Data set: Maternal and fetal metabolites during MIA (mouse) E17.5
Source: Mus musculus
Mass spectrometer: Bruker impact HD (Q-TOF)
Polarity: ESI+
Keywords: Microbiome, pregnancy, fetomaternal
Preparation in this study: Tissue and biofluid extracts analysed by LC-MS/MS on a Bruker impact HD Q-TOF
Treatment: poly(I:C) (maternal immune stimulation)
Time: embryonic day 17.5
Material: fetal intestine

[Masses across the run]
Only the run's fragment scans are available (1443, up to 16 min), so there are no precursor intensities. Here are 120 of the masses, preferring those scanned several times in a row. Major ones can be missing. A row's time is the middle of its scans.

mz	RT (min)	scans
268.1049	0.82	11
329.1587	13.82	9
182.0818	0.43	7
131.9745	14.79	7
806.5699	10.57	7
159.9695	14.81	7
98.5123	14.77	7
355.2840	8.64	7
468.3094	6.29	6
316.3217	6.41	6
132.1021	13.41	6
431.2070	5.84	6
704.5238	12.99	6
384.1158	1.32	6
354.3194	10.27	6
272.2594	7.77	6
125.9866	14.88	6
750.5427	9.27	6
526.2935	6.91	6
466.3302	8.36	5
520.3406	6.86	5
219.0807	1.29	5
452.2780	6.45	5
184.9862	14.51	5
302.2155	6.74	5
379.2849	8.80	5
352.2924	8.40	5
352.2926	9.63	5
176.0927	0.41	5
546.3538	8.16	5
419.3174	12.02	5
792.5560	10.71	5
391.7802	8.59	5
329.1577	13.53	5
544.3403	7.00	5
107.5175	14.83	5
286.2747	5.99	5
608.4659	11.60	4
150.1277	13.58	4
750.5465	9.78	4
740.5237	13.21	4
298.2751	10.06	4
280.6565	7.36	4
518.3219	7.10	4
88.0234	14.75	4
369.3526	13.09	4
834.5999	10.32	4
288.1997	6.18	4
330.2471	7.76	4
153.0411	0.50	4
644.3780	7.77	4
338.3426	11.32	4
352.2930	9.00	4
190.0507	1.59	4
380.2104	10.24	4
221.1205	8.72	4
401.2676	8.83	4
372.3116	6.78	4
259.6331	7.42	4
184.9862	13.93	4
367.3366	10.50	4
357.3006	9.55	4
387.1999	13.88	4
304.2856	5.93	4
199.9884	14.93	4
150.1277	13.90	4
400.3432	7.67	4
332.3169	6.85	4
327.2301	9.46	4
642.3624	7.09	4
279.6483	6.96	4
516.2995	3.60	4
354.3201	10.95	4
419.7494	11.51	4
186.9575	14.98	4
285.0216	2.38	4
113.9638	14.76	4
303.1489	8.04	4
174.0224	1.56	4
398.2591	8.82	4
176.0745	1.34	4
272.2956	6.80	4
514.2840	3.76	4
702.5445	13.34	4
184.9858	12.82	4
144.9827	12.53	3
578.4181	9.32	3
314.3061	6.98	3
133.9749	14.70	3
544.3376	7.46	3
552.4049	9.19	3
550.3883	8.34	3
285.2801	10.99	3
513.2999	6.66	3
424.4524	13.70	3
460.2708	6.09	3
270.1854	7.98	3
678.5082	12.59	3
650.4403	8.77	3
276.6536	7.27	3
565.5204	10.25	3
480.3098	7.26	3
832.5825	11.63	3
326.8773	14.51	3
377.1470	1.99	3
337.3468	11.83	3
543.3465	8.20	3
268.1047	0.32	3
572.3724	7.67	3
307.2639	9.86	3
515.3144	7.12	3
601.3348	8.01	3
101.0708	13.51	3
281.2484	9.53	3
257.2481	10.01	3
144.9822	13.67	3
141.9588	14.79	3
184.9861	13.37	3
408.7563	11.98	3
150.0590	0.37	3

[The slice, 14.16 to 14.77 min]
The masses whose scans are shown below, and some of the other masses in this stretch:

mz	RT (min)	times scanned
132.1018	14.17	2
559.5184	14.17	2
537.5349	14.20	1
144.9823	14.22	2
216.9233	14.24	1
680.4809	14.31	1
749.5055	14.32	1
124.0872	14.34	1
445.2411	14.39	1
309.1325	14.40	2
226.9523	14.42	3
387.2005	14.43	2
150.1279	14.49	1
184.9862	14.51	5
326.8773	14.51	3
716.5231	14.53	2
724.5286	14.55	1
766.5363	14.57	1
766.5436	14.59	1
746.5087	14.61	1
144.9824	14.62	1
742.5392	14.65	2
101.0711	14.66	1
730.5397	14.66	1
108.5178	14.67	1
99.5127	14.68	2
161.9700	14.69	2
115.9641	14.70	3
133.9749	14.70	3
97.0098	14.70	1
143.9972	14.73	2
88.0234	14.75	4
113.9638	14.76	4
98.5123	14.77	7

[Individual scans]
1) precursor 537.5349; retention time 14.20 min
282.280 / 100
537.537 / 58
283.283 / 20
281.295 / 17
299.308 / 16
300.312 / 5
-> Tentatively N-[2-(hexadecanoylamino)ethyl]hexadecanamide, CCCCCCCCCCCCCCCC(=O)NCCNC(=O)CCCCCCCCCCCCCCC or a related isomer (C34H68N2O2, [M+H]+). A better scan would help confirm this.
Assigned peaks: 281.295 = C18H37N2+; 282.280 = C18H36NO+; 299.308 = C18H39N2O+; 537.537 = precursor

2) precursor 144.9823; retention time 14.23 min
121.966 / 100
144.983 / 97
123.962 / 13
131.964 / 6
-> Likely inorganic or metal-containing ion.

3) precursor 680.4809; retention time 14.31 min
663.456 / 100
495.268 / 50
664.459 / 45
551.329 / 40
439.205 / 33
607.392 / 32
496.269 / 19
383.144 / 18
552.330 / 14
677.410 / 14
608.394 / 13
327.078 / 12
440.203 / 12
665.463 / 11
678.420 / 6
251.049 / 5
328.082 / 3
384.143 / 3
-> Likely Tris(2,4-di-tert-butylphenyl)phosphate, CC(C)(C)c1ccc(OP(=O)(Oc2ccc(C(C)(C)C)cc2C(C)(C)C)Oc2ccc(C(C)(C)C)cc2C(C)(C)C)c(C(C)(C)C)c1 or a close isomer (C42H63O4P, [M+NH4]+).
Assigned peaks: 327.078 = C18H16O4P+; 439.205 = C26H32O4P+; 495.268 = C30H40O4P+; 551.329 = C34H48O4P+; 607.392 = C38H56O4P+ (C4H11N lost); 663.456 = C42H64O4P+ (NH3 lost)
Possible structures for C42H63O4P [M+NH4]+ (probability): Tris(2,4-di-tert-butylphenyl)phosphate, CC(C)(C)c1ccc(OP(=O)(Oc2ccc(C(C)(C)C)cc2C(C)(C)C)Oc2ccc(C(C)(C)C)cc2C(C)(C)C)c(C(C)(C)C)c1 39%; something else 61%

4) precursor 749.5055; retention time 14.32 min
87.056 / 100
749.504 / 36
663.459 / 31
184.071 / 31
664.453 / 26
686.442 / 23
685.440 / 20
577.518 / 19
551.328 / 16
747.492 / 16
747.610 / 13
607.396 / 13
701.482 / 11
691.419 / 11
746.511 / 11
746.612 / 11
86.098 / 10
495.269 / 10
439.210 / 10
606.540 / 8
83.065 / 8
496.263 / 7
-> Fragments with one fitting formula: 87.056 C3H7N2O+.

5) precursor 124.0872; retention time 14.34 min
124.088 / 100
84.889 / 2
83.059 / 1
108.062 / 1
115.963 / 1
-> The ion is C6H10N3+. A better scan would help confirm this.

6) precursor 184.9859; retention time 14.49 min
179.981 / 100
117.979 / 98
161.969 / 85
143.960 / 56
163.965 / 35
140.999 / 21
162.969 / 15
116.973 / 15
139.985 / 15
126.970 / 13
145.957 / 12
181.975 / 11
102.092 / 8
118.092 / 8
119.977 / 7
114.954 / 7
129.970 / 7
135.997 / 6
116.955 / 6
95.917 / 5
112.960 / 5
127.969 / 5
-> Likely inorganic or metal-containing ion.

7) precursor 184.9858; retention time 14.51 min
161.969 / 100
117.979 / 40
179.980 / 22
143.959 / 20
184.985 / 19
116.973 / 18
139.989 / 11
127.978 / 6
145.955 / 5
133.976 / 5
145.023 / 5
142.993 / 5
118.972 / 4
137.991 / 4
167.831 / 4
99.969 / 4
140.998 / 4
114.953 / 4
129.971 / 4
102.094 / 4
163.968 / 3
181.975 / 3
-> Likely inorganic or metal-containing ion.

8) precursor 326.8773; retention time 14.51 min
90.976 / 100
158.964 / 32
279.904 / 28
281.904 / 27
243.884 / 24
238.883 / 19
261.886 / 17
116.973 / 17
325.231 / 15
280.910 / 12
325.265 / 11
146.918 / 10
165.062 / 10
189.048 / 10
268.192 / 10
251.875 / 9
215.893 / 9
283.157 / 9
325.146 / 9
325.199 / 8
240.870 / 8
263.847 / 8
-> Likely inorganic or metal-containing ion.

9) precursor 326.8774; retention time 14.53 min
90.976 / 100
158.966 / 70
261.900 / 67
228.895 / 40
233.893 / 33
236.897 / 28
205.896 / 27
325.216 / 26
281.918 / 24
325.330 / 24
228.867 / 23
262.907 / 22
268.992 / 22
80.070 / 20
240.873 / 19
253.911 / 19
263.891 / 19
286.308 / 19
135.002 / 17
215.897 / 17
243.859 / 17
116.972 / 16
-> Likely inorganic or metal-containing ion.

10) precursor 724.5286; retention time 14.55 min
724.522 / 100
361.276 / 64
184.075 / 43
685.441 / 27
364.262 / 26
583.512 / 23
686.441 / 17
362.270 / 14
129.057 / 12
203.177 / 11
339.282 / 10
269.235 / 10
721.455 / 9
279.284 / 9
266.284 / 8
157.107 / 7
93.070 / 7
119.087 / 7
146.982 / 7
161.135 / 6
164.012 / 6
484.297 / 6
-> Mass differences fit C2H8NO4P to 583.512. Fragments with one fitting formula: 93.070 C7H9+.

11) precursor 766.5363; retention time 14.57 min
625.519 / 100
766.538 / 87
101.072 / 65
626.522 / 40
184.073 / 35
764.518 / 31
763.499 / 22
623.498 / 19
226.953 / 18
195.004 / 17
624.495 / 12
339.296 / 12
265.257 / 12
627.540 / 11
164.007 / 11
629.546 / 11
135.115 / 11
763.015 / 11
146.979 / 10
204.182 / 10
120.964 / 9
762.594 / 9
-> Best ion formula, uncertain: C43H77NO8P+.

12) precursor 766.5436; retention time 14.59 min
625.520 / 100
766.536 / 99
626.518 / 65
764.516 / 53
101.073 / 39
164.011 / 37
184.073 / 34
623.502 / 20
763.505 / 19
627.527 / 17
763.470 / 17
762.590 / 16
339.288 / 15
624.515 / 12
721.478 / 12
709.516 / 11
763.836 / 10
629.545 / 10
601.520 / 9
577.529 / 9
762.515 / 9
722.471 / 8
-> Best ion formula, uncertain: C43H77NO8P+. Likely class: Glycerophospholipids. A better scan would help confirm this.
Assigned peaks: 164.011 = C4H7NO4P+; 184.073 = C5H15NO4P+; 601.520 = C39H69O4+; 624.515 = C37H71NO4P+; 625.520 = C41H69O4+; 626.518 = C40H68NO4+; 709.516 = C41H74O7P+ (C2H3NO lost); 721.478 = C41H70O8P+ (C2H7N lost); 766.536 = precursor

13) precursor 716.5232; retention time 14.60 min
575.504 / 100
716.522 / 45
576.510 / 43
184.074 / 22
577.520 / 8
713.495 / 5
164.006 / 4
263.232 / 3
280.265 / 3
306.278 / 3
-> The ion is C39H75NO8P+. Likely class: Glycerophospholipids.
Assigned peaks: 184.074 = C5H15NO4P+; 575.504 = C37H67O4+; 577.520 = C37H69O4+; 716.522 = precursor

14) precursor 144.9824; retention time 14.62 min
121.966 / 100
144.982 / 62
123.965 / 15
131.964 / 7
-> Likely inorganic or metal-containing ion.

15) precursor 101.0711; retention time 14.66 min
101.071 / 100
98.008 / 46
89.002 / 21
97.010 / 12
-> Best ion formula, uncertain: C4H9N2O+. A better scan would help confirm this.

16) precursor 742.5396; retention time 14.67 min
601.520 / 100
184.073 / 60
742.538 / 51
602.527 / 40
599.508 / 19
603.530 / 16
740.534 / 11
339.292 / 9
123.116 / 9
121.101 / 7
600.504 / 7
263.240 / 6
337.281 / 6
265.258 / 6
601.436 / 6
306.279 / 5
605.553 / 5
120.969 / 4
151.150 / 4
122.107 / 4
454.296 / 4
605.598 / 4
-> The ion is C41H77NO8P+. Likely class: Glycerophospholipids.
Assigned peaks: 120.969 = C2H2O4P+; 121.101 = C9H13+; 184.073 = C5H15NO4P+; 306.279 = C20H36NO+; 454.296 = C21H45NO7P+; 599.508 = C39H67O4+; 601.520 = C39H69O4+; 605.553 = C39H73O4+; 742.538 = precursor

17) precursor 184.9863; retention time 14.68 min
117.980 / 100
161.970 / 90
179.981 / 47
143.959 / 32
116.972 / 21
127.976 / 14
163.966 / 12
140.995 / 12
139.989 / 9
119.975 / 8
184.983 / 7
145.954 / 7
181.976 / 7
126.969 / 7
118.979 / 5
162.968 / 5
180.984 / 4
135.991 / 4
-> Likely inorganic or metal-containing ion.

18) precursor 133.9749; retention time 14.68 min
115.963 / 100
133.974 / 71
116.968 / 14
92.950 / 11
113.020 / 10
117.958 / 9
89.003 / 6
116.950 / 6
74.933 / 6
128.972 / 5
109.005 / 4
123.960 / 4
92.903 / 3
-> Likely inorganic or metal-containing ion.

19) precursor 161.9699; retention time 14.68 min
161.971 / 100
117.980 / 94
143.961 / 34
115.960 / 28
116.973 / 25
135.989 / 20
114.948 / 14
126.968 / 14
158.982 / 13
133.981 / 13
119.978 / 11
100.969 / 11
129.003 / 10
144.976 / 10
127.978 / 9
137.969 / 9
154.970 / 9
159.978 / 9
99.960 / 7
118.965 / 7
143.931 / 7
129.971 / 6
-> Likely inorganic or metal-containing ion.

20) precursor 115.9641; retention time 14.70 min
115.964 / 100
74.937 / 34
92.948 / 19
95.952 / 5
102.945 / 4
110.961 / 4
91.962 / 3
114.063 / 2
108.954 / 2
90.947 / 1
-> Likely inorganic or metal-containing ion.

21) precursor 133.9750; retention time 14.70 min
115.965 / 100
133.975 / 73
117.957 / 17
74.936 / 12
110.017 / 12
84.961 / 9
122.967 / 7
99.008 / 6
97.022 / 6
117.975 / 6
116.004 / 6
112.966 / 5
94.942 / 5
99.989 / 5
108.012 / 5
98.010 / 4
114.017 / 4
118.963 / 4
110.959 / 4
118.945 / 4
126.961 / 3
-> Likely inorganic or metal-containing ion.

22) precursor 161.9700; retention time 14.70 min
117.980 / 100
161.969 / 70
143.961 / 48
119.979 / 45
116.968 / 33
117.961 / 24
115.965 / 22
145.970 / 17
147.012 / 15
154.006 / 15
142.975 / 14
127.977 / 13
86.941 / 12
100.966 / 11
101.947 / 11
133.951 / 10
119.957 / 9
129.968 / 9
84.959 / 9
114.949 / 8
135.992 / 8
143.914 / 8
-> Likely inorganic or metal-containing ion.

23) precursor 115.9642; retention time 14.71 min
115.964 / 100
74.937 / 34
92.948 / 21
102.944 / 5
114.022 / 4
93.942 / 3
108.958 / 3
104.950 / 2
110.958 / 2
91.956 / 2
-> Likely inorganic or metal-containing ion.

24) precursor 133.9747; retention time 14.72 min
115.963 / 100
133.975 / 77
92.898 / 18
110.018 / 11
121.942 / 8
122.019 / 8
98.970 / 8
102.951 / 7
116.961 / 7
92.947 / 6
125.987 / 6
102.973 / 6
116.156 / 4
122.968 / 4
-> Likely inorganic or metal-containing ion. A better scan would help confirm this.

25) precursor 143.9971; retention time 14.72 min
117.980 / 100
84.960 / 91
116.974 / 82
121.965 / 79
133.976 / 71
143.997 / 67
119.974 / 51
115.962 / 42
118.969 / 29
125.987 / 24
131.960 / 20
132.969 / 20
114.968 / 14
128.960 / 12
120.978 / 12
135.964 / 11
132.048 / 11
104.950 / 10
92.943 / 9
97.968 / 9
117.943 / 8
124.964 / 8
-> Likely inorganic or metal-containing ion.

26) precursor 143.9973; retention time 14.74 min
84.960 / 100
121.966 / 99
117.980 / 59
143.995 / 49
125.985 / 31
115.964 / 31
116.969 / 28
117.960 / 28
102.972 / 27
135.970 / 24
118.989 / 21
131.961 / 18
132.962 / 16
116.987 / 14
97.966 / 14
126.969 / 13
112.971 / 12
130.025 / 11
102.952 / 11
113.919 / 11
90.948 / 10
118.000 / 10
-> Likely inorganic or metal-containing ion.

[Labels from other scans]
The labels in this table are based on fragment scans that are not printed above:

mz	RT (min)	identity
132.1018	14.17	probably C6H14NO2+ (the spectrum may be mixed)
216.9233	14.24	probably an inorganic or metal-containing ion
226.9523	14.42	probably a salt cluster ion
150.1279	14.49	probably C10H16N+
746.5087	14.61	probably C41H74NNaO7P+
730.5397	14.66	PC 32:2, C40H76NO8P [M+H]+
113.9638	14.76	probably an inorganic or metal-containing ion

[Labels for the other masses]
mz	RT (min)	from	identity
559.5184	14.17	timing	probably [M+Na]+ of the molecule that gives 537.5349 (tentatively N-[2-(hexadecanoylamino)ethyl]hexadecanamide or an isomer), usually a lab contaminant
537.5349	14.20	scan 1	tentatively N-[2-(hexadecanoylamino)ethyl]hexadecanamide or an isomer, C34H68N2O2 [M+H]+, usually a lab contaminant
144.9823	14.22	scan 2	probably an inorganic or metal-containing ion
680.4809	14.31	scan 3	likely Tris(2,4-di-tert-butylphenyl)phosphate or an isomer, C42H63O4P [M+NH4]+, usually a lab contaminant
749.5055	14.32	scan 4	unknown
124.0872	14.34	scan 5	probably C6H10N3+
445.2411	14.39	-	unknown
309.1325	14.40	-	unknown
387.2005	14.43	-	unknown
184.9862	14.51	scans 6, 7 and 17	probably an inorganic or metal-containing ion
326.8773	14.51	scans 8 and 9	probably an inorganic or metal-containing ion
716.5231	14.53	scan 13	C39H75NO8P+
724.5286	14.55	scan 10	unknown
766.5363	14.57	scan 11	tentatively C43H77NO8P+
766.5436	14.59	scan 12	tentatively C43H77NO8P+
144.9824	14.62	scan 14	probably an inorganic or metal-containing ion
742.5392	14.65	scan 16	C41H77NO8P+
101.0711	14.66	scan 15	tentatively C4H9N2O+
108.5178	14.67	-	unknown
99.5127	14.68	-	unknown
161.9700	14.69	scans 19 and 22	probably an inorganic or metal-containing ion
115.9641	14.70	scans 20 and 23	probably an inorganic or metal-containing ion
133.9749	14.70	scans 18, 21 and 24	probably an inorganic or metal-containing ion
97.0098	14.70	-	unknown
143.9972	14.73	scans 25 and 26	probably an inorganic or metal-containing ion
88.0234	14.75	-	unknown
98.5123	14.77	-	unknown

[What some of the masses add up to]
- At 14.20 min, 2 masses probably come from one molecule, tentatively N-[2-(hexadecanoylamino)ethyl]hexadecanamide or an isomer (C34H68N2O2), usually a lab contaminant: 537.5349 [M+H]+ and 559.5184 [M+Na]+.